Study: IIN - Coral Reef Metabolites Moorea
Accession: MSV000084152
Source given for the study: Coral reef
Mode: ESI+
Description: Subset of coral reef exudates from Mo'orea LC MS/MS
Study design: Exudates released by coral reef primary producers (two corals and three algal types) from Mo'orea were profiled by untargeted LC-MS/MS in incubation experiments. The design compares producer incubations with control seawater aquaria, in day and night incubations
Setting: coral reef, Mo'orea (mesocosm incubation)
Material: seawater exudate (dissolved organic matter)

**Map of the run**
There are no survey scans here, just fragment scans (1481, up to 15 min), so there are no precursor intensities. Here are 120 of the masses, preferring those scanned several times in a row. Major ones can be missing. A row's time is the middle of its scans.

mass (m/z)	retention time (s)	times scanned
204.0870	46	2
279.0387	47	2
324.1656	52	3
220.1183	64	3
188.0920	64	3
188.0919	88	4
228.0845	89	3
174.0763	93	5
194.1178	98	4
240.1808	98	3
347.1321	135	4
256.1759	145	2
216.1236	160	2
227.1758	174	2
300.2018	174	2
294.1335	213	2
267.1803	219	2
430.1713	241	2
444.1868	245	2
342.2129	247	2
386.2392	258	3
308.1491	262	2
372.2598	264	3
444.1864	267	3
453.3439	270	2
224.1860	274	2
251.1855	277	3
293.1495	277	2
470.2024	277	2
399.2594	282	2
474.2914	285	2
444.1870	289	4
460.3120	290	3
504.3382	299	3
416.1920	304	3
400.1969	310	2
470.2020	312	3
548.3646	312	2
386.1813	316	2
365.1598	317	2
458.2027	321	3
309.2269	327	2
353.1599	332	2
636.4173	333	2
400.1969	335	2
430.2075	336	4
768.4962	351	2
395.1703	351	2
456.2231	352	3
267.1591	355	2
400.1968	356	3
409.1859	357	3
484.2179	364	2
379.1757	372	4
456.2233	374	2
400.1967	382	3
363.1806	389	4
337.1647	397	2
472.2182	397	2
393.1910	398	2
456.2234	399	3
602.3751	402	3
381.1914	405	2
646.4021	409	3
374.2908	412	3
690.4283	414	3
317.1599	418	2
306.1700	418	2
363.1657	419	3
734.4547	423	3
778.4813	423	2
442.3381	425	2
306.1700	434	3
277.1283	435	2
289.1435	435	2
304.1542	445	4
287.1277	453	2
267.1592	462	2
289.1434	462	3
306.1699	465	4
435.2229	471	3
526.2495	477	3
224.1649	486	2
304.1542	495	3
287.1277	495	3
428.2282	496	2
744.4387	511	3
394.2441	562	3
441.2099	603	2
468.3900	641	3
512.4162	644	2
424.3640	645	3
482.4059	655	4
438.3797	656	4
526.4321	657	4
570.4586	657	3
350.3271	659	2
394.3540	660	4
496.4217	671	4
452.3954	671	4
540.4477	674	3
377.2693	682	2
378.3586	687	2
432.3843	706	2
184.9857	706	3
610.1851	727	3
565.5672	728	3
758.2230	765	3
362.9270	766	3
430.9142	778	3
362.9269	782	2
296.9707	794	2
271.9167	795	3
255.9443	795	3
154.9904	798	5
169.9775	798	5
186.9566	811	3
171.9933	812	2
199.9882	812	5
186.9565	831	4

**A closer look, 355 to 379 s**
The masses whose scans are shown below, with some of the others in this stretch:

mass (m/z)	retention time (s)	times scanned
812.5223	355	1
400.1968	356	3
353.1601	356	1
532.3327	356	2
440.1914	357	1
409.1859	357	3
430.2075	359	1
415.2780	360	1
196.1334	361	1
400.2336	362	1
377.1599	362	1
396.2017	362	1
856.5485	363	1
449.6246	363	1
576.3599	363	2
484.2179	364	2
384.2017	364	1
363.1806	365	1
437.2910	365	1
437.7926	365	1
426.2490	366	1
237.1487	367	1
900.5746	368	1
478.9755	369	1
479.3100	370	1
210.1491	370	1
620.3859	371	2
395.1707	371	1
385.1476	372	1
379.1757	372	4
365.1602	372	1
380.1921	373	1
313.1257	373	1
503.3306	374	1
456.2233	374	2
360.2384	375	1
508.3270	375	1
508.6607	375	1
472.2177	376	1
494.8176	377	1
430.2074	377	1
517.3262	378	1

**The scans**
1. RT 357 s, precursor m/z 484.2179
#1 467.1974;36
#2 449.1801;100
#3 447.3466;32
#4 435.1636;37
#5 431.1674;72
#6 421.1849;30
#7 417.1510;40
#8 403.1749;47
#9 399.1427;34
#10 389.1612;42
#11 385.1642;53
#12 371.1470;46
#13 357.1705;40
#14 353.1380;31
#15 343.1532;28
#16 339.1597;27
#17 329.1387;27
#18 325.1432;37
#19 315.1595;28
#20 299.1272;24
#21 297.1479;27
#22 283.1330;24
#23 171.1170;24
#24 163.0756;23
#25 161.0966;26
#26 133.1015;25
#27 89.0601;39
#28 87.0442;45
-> C23H34NO10+; most likely C23H30O10 as [M+NH4]+. No structure assigned.
Peak assignments: 87.0442: C4H7O2+; 89.0601: C4H9O2+; 133.1015: C10H13+; 161.0966: C11H13O+; 163.0756: C10H11O2+; 171.1170: C13H15+; 315.1595: C19H23O4+; 325.1432: C20H21O4+; 339.1597: C21H23O4+; 343.1532: C20H23O5+; 353.1380: C21H21O5+; 357.1705: C21H25O5+; 385.1642: C22H25O6+; 389.1612: C21H25O7+; 399.1427: C22H23O7+; 403.1749: C22H27O7+; 421.1849: C22H29O8+ loss of CH5NO2; 435.1636: C22H27O9+; 449.1801: C23H29O9+ loss of H2O + NH3

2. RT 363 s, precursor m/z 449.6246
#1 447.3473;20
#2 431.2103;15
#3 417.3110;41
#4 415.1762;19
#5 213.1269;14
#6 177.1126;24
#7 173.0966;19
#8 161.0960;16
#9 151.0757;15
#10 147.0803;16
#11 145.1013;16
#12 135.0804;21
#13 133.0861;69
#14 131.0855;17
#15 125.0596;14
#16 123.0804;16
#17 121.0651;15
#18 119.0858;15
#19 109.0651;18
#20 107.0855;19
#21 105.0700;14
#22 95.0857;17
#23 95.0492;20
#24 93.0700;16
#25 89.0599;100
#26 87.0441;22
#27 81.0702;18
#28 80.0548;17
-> Low-mass fragments fit 145.1013 C11H13+, 135.0804 C9H11O+, 133.0861 C6H13O3+, 131.0855 C10H11+, 125.0596 C7H9O2+, 123.0804 C8H11O+, 121.0651 C8H9O+, 119.0858 C9H11+, 109.0651 C7H9O+, 107.0855 C8H11+, 105.0700 C8H9+, 95.0857 C7H11+, 95.0492 C6H7O+, 93.0700 C7H9+, 89.0599 C4H9O2+, 87.0441 C4H7O2+, 81.0702 C6H9+. Possible markers: 133.0861 (polyethylene glycol unit), 89.0599 (polyethylene glycol unit). No formula scored well. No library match.

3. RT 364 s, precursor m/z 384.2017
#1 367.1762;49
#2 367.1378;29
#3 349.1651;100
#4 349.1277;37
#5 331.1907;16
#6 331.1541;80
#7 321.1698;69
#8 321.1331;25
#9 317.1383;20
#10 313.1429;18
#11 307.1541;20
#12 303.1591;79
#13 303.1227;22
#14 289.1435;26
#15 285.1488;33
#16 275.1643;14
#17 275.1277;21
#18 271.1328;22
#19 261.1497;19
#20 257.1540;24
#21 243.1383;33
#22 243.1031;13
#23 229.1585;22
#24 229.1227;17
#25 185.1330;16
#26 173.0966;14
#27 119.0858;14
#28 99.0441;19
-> C19H30NO7+; most likely C19H26O7 as [M+NH4]+. No structure assigned.
Peak assignments: 99.0441: C5H7O2+; 119.0858: C9H11+; 173.0966: C12H13O+; 185.1330: C14H17+; 229.1585: C16H21O+; 243.1383: C16H19O2+; 257.1540: C17H21O2+; 261.1497: C16H21O3+; 271.1328: C17H19O3+; 275.1277: C16H19O4+; 275.1643: C17H23O3+; 285.1488: C18H21O3+; 289.1435: C17H21O4+; 303.1227: C17H19O5+; 303.1591: C18H23O4+; 307.1541: C17H23O5+ loss of C2H7NO2; 313.1429: C19H21O4+; 317.1383: C18H21O5+; 321.1331: C17H21O6+; 321.1698: C18H25O5+ loss of CH5NO2; 331.1541: C19H23O5+ loss of 2 H2O + NH3; 349.1651: C19H25O6+ loss of H2O + NH3; 367.1762: C19H27O7+ loss of NH3

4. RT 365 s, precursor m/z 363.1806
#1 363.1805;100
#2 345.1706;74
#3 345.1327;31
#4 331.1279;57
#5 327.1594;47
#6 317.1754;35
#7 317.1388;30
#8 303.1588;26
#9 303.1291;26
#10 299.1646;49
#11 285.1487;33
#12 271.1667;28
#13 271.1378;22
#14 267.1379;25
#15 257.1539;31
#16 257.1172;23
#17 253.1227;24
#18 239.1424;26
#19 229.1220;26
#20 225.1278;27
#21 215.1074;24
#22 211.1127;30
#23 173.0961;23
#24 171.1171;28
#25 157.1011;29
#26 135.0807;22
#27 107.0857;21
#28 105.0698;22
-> C20H27O6+; most likely C20H26O6 as [M+H]+. No structure assigned.
Peak assignments: 105.0698: C8H9+; 107.0857: C8H11+; 135.0807: C9H11O+; 157.1011: C12H13+; 171.1171: C13H15+; 173.0961: C12H13O+; 211.1127: C15H15O+; 215.1074: C14H15O2+; 225.1278: C16H17O+; 229.1220: C15H17O2+; 239.1424: C17H19O+; 253.1227: C17H17O2+; 257.1172: C16H17O3+; 257.1539: C17H21O2+; 267.1379: C18H19O2+; 285.1487: C18H21O3+ loss of C2H6O3; 299.1646: C19H23O3+ loss of CH2O2 + H2O; 303.1588: C18H23O4+ loss of C2H4O2; 317.1388: C18H21O5+ loss of C2H6O; 317.1754: C19H25O4+ loss of CH2O2; 327.1594: C20H23O4+ loss of 2 H2O; 345.1706: C20H25O5+ loss of H2O; 363.1805: C20H27O6+ (precursor)

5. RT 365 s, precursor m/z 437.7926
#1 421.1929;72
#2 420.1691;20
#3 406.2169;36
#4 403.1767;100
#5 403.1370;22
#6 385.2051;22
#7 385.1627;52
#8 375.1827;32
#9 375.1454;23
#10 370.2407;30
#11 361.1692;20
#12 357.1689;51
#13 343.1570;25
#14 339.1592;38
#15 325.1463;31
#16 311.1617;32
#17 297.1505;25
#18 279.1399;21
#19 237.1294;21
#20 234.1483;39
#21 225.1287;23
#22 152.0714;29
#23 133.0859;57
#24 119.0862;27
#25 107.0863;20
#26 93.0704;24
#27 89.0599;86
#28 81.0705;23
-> Low-mass fragments fit 152.0714 C8H10NO2+, 133.0859 C6H13O3+, 119.0862 C9H11+, 107.0863 C8H11+, 93.0704 C7H9+, 89.0599 C4H9O2+, 81.0705 C6H9+. Possible markers: 133.0859 (polyethylene glycol unit), 89.0599 (polyethylene glycol unit). No formula scored well. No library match.

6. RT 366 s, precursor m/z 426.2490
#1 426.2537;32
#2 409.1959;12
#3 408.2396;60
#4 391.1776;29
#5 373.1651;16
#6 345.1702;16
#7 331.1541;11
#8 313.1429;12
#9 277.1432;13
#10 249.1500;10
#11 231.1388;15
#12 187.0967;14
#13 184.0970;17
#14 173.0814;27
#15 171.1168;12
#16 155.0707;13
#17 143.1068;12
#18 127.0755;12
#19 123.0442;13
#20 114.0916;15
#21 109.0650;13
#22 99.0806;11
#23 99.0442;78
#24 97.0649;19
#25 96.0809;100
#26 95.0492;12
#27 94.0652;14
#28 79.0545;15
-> Ion formula C22H36NO7+; adduct and structure open.
Peak assignments: 79.0545: C6H7+; 94.0652: C6H8N+; 95.0492: C6H7O+; 96.0809: C6H10N+; 97.0649: C6H9O+; 99.0442: C5H7O2+; 99.0806: C6H11O+; 109.0650: C7H9O+; 114.0916: C6H12NO+; 123.0442: C7H7O2+; 127.0755: C7H11O2+; 143.1068: C8H15O2+; 155.0707: C8H11O3+; 171.1168: C13H15+; 173.0814: C8H13O4+; 184.0970: C9H14NO3+; 187.0967: C9H15O4+; 231.1388: C15H19O2+; 277.1432: C16H21O4+; 313.1429: C19H21O4+; 331.1541: C19H23O5+; 345.1702: C20H25O5+; 408.2396: C22H34NO6+ loss of H2O; 426.2537: C22H36NO7+ (precursor)

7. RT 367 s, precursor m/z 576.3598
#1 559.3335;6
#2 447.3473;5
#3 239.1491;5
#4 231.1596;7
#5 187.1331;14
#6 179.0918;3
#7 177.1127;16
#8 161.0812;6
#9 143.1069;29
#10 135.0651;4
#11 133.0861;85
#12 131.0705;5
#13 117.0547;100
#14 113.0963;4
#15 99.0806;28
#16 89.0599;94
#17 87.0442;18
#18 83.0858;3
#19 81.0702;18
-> C25H54NO13+; most likely C25H50O13 as [M+NH4]+. No structure assigned.
Peak assignments: 81.0702: C6H9+; 87.0442: C4H7O2+; 89.0599: C4H9O2+; 99.0806: C6H11O+; 117.0547: C5H9O3+; 131.0705: C6H11O3+; 133.0861: C6H13O3+; 143.1069: C8H15O2+; 161.0812: C7H13O4+; 177.1127: C8H17O4+; 187.1331: C10H19O3+; 231.1596: C12H23O4+; 239.1491: C10H23O6+; 559.3335: C25H51O13+ loss of NH3

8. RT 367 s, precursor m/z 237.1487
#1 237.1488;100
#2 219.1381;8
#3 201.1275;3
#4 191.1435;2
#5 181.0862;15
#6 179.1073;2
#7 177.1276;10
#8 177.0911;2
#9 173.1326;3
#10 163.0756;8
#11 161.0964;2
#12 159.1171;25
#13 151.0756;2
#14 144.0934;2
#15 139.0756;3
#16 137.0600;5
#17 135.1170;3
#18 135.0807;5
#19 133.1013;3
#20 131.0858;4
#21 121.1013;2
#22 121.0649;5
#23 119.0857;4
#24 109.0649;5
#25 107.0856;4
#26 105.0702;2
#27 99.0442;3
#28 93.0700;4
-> C14H21O3+; most likely C14H20O3 as [M+H]+. No structure assigned.
Peak assignments: 93.0700: C7H9+; 99.0442: C5H7O2+; 105.0702: C8H9+; 107.0856: C8H11+; 109.0649: C7H9O+; 119.0857: C9H11+; 121.0649: C8H9O+; 121.1013: C9H13+; 131.0858: C10H11+; 133.1013: C10H13+; 135.0807: C9H11O+; 135.1170: C10H15+; 137.0600: C8H9O2+; 139.0756: C8H11O2+ loss of C6H10O; 151.0756: C9H11O2+ loss of C5H10O; 159.1171: C12H15+ loss of C2H6O3; 161.0964: C11H13O+ loss of C3H8O2; 163.0756: C10H11O2+ loss of C4H10O; 173.1326: C13H17+ loss of CH2O2 + H2O; 177.0911: C11H13O2+ loss of C3H8O; 177.1276: C12H17O+ loss of C2H4O2; 179.1073: C11H15O2+ loss of C3H6O; 181.0862: C10H13O3+ loss of C4H8; 191.1435: C13H19O+ loss of CH2O2; 201.1275: C14H17O+ loss of 2 H2O; 219.1381: C14H19O2+ loss of H2O; 237.1488: C14H21O3+ (precursor)

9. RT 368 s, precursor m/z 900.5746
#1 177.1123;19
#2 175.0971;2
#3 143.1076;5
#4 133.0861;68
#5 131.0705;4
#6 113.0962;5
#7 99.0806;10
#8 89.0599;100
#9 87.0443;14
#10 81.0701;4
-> Tentative composition C40H86NO20+.
Peak assignments: 87.0443: C4H7O2+; 89.0599: C4H9O2+; 99.0806: C6H11O+; 113.0962: C7H13O+; 131.0705: C6H11O3+; 133.0861: C6H13O3+; 143.1076: C8H15O2+; 177.1123: C8H17O4+

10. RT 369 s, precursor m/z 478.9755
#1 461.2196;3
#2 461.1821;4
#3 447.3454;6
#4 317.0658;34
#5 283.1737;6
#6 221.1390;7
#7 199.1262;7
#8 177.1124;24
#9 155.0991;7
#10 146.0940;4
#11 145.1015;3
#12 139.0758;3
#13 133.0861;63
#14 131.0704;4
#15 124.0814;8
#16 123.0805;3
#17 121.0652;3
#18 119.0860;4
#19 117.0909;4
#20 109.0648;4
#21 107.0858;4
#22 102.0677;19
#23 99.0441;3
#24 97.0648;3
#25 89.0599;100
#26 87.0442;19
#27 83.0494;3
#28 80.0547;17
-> Low-mass fragments fit 133.0861 C6H13O3+, 89.0599 C4H9O2+, 87.0442 C4H7O2+. Possible markers: 133.0861 (polyethylene glycol unit), 89.0599 (polyethylene glycol unit). No formula scored well. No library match.

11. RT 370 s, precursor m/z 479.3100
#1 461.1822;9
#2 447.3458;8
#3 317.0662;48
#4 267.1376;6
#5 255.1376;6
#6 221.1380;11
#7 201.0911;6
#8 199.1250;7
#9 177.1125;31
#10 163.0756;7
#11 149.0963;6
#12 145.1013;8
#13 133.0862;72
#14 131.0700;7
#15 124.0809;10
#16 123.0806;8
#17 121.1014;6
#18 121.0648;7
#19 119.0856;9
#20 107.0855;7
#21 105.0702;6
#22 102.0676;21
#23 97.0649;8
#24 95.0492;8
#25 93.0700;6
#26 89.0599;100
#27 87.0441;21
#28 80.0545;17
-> Low-mass fragments fit 149.0963 C10H13O+, 145.1013 C11H13+, 133.0862 C6H13O3+, 123.0806 C8H11O+, 121.1014 C9H13+, 121.0648 C8H9O+, 119.0856 C9H11+, 107.0855 C8H11+, 105.0702 C8H9+, 97.0649 C6H9O+, 95.0492 C6H7O+, 93.0700 C7H9+, 89.0599 C4H9O2+, 87.0441 C4H7O2+. Possible markers: 133.0862 (polyethylene glycol unit), 89.0599 (polyethylene glycol unit). No formula scored well. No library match.

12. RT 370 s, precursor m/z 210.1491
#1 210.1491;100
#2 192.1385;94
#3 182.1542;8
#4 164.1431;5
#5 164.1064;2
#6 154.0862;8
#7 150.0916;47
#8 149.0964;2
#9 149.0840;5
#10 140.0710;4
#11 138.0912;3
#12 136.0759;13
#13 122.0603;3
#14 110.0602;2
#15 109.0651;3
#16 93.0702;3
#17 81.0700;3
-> C12H20NO2+; most likely C12H19NO2 as [M+H]+. No structure assigned.
Peak assignments: 136.0759: C8H10NO+ loss of C4H10O; 140.0710: C7H10NO2+ loss of C5H10; 150.0916: C9H12NO+ loss of C3H8O; 154.0862: C8H12NO2+ loss of C4H8; 164.1431: C11H18N+ loss of CH2O2; 182.1542: C11H20NO+ loss of CO; 192.1385: C12H18NO+ loss of H2O; 210.1491: C12H20NO2+ (precursor)

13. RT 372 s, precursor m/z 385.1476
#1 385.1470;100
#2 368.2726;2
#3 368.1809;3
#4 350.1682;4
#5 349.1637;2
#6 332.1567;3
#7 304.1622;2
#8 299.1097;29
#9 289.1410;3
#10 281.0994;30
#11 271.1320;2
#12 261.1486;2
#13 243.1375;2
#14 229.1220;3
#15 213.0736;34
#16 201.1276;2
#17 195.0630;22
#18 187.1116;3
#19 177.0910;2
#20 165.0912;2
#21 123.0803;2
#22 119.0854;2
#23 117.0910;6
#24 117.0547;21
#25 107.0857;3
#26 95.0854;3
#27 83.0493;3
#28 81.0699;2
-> C16H26NaO9+; most likely C16H26O9 as [M+Na]+. No structure assigned.
Peak assignments: 81.0699: C6H9+; 83.0493: C5H7O+; 95.0854: C7H11+; 107.0857: C8H11+; 117.0547: C5H9O3+; 117.0910: C6H13O2+; 119.0854: C9H11+; 123.0803: C8H11O+; 165.0912: C10H13O2+; 177.0910: C11H13O2+; 187.1116: C13H15O+; 195.0630: C8H12NaO4+; 201.1276: C14H17O+; 213.0736: C8H14NaO5+; 229.1220: C15H17O2+; 281.0994: C12H18NaO6+; 289.1410: C15H22NaO4+ loss of CH4O5; 299.1097: C12H20NaO7+ loss of C4H6O2; 385.1470: C16H26NaO9+ (precursor)
Ranked candidates for C16H26O9 [M+Na]+: CC(O)CC(=O)OC(C)CC(=O)OC(C)CC(=O)OC(C)CC(=O)O 46%; CCC(O)C(=O)OC(CC)C(=O)OC(CC)C(=O)OC(CC)C(=O)O 4%; not listed 50%

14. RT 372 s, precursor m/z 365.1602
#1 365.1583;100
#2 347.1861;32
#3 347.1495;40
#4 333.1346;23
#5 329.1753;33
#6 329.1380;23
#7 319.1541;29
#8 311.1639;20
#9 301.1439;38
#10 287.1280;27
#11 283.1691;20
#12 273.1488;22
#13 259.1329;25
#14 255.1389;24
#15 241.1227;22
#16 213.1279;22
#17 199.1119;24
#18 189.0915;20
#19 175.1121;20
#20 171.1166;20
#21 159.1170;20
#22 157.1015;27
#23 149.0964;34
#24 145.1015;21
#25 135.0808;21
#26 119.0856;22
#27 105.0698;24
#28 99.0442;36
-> Ion formula C19H25O7+; adduct and structure open.
Peak assignments: 99.0442: C5H7O2+; 105.0698: C8H9+; 119.0856: C9H11+; 135.0808: C9H11O+; 145.1015: C11H13+; 149.0964: C10H13O+; 157.1015: C12H13+; 159.1170: C12H15+; 171.1166: C13H15+; 175.1121: C12H15O+; 189.0915: C12H13O2+; 199.1119: C14H15O+; 213.1279: C15H17O+; 241.1227: C16H17O2+; 255.1389: C17H19O2+; 259.1329: C16H19O3+; 273.1488: C17H21O3+ loss of C2H4O4; 287.1280: C17H19O4+ loss of C2H6O3; 301.1439: C18H21O4+ loss of CH2O2 + H2O; 319.1541: C18H23O5+ loss of CH2O2; 329.1380: C19H21O5+ loss of 2 H2O; 333.1346: C18H21O6+ loss of CH4O; 347.1495: C19H23O6+ loss of H2O; 365.1583: C19H25O7+ (precursor)

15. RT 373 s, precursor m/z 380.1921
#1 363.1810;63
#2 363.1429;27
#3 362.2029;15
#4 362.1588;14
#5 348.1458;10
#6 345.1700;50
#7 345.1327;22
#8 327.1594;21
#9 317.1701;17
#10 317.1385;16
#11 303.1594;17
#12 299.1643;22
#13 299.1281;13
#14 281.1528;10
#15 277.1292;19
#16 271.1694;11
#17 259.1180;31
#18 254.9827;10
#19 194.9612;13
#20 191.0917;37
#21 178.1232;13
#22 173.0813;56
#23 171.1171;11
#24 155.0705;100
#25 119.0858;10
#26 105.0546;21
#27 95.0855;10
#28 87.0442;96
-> Elutes with scan 13, and together they fit one molecule, C16H26O9, as [M+Na]+ there and [M+NH4]+ here. Tentatively CC(O)CC(=O)OC(C)CC(=O)OC(C)CC(=O)OC(C)CC(=O)O (C16H26O9, [M+NH4]+). Class: Carboxylic acids and derivatives.
Peak assignments: 87.0442: C4H7O2+; 95.0855: C7H11+; 105.0546: C4H9O3+; 119.0858: C9H11+; 155.0705: C8H11O3+; 171.1171: C13H15+; 173.0813: C8H13O4+; 178.1232: C11H16NO+; 191.0917: C8H15O5+; 259.1180: C12H19O6+; 277.1292: C12H21O7+; 362.1588: C16H26O9+•
Ranked candidates for C16H26O9 [M+NH4]+: CC(O)CC(=O)OC(C)CC(=O)OC(C)CC(=O)OC(C)CC(=O)O 64%; not listed 36%

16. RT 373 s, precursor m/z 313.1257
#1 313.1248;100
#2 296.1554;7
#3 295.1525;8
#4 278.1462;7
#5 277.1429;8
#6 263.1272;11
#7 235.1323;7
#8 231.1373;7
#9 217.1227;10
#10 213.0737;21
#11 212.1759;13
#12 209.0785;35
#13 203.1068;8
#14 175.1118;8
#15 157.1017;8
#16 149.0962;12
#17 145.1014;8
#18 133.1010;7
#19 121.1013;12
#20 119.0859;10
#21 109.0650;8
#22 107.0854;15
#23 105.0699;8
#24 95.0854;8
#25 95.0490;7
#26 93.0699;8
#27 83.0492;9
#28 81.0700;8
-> C13H22NaO7+; most likely C13H22O7 as [M+Na]+. No structure assigned. A better scan would help confirm this.
Peak assignments: 81.0700: C6H9+; 83.0492: C5H7O+; 93.0699: C7H9+; 95.0490: C6H7O+; 95.0854: C7H11+; 105.0699: C8H9+; 107.0854: C8H11+; 109.0650: C7H9O+; 119.0859: C9H11+; 121.1013: C9H13+; 133.1010: C10H13+; 145.1014: C11H13+; 149.0962: C10H13O+; 157.1017: C12H13+; 175.1118: C12H15O+; 209.0785: C9H14NaO4+; 213.0737: C8H14NaO5+; 313.1248: C13H22NaO7+ (precursor)

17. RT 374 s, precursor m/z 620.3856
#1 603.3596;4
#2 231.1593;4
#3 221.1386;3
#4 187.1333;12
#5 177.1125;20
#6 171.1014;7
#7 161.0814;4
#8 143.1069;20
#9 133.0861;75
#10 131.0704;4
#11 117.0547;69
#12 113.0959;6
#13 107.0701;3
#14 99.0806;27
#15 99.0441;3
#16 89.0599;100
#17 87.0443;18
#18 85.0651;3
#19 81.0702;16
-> C27H58NO14+; most likely C27H54O14 as [M+NH4]+. No structure assigned.
Peak assignments: 81.0702: C6H9+; 87.0443: C4H7O2+; 89.0599: C4H9O2+; 99.0806: C6H11O+; 113.0959: C7H13O+; 117.0547: C5H9O3+; 133.0861: C6H13O3+; 143.1069: C8H15O2+; 161.0814: C7H13O4+; 171.1014: C9H15O3+; 177.1125: C8H17O4+; 187.1333: C10H19O3+; 603.3596: C27H55O14+ loss of NH3

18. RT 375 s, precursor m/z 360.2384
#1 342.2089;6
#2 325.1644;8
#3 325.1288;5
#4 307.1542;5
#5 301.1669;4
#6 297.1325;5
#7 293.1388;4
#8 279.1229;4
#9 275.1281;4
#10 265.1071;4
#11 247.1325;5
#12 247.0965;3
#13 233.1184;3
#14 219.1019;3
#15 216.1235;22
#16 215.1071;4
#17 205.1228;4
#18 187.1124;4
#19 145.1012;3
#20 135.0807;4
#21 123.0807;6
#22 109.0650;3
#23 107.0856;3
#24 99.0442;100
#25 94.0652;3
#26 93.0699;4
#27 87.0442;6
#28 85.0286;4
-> Tentative composition C18H34NO6+. This spectrum alone may not be enough to confirm it.
Peak assignments: 85.0286: C4H5O2+; 87.0442: C4H7O2+; 99.0442: C5H7O2+; 123.0807: C8H11O+; 187.1124: C13H15O+; 216.1235: C10H18NO4+; 247.1325: C15H19O3+

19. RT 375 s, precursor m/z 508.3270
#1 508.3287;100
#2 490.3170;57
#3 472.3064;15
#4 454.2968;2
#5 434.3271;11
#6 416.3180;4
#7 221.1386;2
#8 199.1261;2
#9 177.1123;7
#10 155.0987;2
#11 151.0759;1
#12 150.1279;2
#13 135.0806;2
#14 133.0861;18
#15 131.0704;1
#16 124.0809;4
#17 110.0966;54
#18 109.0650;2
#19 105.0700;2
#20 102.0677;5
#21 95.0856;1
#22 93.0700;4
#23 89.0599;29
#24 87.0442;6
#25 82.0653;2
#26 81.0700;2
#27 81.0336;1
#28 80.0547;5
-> Ion formula C28H46NO7+; adduct and structure open.
Peak assignments: 87.0442: C4H7O2+; 93.0700: C7H9+; 110.0966: C7H12N+; 416.3180: C26H42NO3+ loss of C2H4O4; 434.3271: C26H44NO4+ loss of C2H2O3; 454.2968: C28H40NO4+ loss of 3 H2O; 472.3064: C28H42NO5+ loss of 2 H2O; 490.3170: C28H44NO6+ loss of H2O; 508.3287: C28H46NO7+ (precursor)

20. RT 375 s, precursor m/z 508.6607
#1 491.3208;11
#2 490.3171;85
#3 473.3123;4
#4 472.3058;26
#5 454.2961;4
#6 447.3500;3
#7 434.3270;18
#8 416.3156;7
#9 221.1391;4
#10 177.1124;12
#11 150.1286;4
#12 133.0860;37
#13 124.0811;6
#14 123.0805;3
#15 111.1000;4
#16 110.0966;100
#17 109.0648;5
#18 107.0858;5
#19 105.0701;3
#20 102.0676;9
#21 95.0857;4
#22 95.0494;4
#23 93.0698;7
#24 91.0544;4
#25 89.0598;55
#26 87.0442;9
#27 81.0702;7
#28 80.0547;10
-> Low-mass fragments fit 133.0860 C6H13O3+, 110.0966 C7H12N+, 93.0698 C7H9+, 89.0598 C4H9O2+, 87.0442 C4H7O2+, 81.0702 C6H9+. Possible markers: 133.0860 (polyethylene glycol unit), 89.0598 (polyethylene glycol unit). No formula scored well. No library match.

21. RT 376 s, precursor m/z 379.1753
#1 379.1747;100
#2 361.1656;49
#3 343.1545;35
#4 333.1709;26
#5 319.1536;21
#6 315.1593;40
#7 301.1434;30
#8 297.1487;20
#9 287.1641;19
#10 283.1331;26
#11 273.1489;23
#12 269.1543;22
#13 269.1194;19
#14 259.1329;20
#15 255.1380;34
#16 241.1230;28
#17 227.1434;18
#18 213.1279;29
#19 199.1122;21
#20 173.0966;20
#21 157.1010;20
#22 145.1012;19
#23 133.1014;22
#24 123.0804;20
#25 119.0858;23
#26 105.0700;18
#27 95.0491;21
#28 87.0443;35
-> Ion formula C20H27O7+; adduct and structure open.
Peak assignments: 87.0443: C4H7O2+; 95.0491: C6H7O+; 105.0700: C8H9+; 119.0858: C9H11+; 123.0804: C8H11O+; 133.1014: C10H13+; 145.1012: C11H13+; 157.1010: C12H13+; 173.0966: C12H13O+; 199.1122: C14H15O+; 213.1279: C15H17O+; 227.1434: C16H19O+; 241.1230: C16H17O2+; 255.1380: C17H19O2+; 259.1329: C16H19O3+; 269.1543: C18H21O2+; 273.1489: C17H21O3+; 283.1331: C18H19O3+; 287.1641: C18H23O3+ loss of C2H4O4; 297.1487: C19H21O3+; 301.1434: C18H21O4+ loss of C2H6O3; 315.1593: C19H23O4+ loss of CH2O2 + H2O; 319.1536: C18H23O5+ loss of C2H4O2; 333.1709: C19H25O5+ loss of CH2O2; 343.1545: C20H23O5+ loss of 2 H2O; 361.1656: C20H25O6+ loss of H2O; 379.1747: C20H27O7+ (precursor)

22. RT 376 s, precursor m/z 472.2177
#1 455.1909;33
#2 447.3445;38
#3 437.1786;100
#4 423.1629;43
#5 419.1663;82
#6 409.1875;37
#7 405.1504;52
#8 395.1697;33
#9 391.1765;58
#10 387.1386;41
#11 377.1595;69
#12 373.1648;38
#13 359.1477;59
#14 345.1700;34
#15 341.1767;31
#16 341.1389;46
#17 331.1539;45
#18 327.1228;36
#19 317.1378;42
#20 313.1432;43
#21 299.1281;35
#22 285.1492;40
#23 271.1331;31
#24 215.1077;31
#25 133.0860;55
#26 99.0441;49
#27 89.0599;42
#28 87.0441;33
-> C22H34NO10+; most likely C22H30O10 as [M+NH4]+. No structure assigned.
Peak assignments: 87.0441: C4H7O2+; 89.0599: C4H9O2+; 99.0441: C5H7O2+; 133.0860: C6H13O3+; 215.1077: C14H15O2+; 313.1432: C19H21O4+; 327.1228: C19H19O5+; 331.1539: C19H23O5+; 341.1389: C20H21O5+; 345.1700: C20H25O5+; 373.1648: C21H25O6+; 377.1595: C20H25O7+; 391.1765: C21H27O7+; 395.1697: C20H27O8+ loss of C2H7NO2; 409.1875: C21H29O8+ loss of CH5NO2; 455.1909: C22H31O10+ loss of NH3

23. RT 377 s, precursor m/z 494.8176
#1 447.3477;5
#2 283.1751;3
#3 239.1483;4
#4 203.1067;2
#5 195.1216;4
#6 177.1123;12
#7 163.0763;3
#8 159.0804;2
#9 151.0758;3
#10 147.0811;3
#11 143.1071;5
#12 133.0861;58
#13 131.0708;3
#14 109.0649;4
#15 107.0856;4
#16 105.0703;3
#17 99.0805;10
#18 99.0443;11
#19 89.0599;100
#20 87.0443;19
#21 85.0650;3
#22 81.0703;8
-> Low-mass fragments fit 133.0861 C6H13O3+, 99.0805 C6H11O+, 99.0443 C5H7O2+, 89.0599 C4H9O2+, 87.0443 C4H7O2+, 81.0703 C6H9+. Possible markers: 133.0861 (polyethylene glycol unit), 89.0599 (polyethylene glycol unit). No formula scored well. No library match.

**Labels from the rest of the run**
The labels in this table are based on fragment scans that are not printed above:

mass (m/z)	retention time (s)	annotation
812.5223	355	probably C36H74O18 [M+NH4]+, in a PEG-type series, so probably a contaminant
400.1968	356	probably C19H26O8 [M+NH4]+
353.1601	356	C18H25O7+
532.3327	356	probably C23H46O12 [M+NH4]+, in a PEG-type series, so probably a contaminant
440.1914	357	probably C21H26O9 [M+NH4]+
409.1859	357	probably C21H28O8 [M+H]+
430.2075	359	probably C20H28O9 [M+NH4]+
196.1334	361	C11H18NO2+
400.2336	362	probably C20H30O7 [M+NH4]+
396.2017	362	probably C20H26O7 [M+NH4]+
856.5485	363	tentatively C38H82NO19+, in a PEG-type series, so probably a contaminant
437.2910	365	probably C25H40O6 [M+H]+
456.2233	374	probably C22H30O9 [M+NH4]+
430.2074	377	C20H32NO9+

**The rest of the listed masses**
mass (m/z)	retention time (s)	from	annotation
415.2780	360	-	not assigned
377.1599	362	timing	probably [M+H-2H2O]+ of the molecule that gives 430.2075 (C20H28O9)
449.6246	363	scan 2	not assigned
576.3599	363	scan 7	probably C25H50O13 [M+NH4]+, in a PEG-type series, so probably a contaminant
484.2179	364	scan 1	probably C23H30O10 [M+NH4]+
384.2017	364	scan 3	probably C19H26O7 [M+NH4]+
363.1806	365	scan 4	probably C20H26O6 [M+H]+
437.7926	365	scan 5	not assigned
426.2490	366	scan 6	C22H36NO7+
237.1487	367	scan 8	probably C14H20O3 [M+H]+
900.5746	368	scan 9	tentatively C40H86NO20+, in a PEG-type series, so probably a contaminant
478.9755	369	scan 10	not assigned
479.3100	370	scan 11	not assigned
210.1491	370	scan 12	probably C12H19NO2 [M+H]+
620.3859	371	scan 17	probably C27H54O14 [M+NH4]+, in a PEG-type series, so probably a contaminant
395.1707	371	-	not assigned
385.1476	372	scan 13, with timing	probably [M+Na]+ of the molecule that gives 380.1921 (C16H26O9)
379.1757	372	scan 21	C20H27O7+
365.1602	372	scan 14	C19H25O7+
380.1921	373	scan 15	tentatively CC(O)CC(=O)OC(C)CC(=O)OC(C)CC(=O)OC(C)CC(=O)O, C16H26O9 [M+NH4]+
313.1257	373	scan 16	probably C13H22O7 [M+Na]+
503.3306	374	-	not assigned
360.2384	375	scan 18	tentatively C18H34NO6+
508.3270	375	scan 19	C28H46NO7+
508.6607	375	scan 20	not assigned
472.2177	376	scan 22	probably C22H30O10 [M+NH4]+
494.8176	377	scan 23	not assigned
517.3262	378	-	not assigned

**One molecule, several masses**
- At 359 s, 2 masses probably come from one molecule, C20H28O9: 430.2075 [M+NH4]+ and 377.1599 [M+H-2H2O]+.
- At 373 s, 2 masses probably come from one molecule, tentatively CC(O)CC(=O)OC(C)CC(=O)OC(C)CC(=O)OC(C)CC(=O)O (C16H26O9): 380.1921 [M+NH4]+ and 385.1476 [M+Na]+.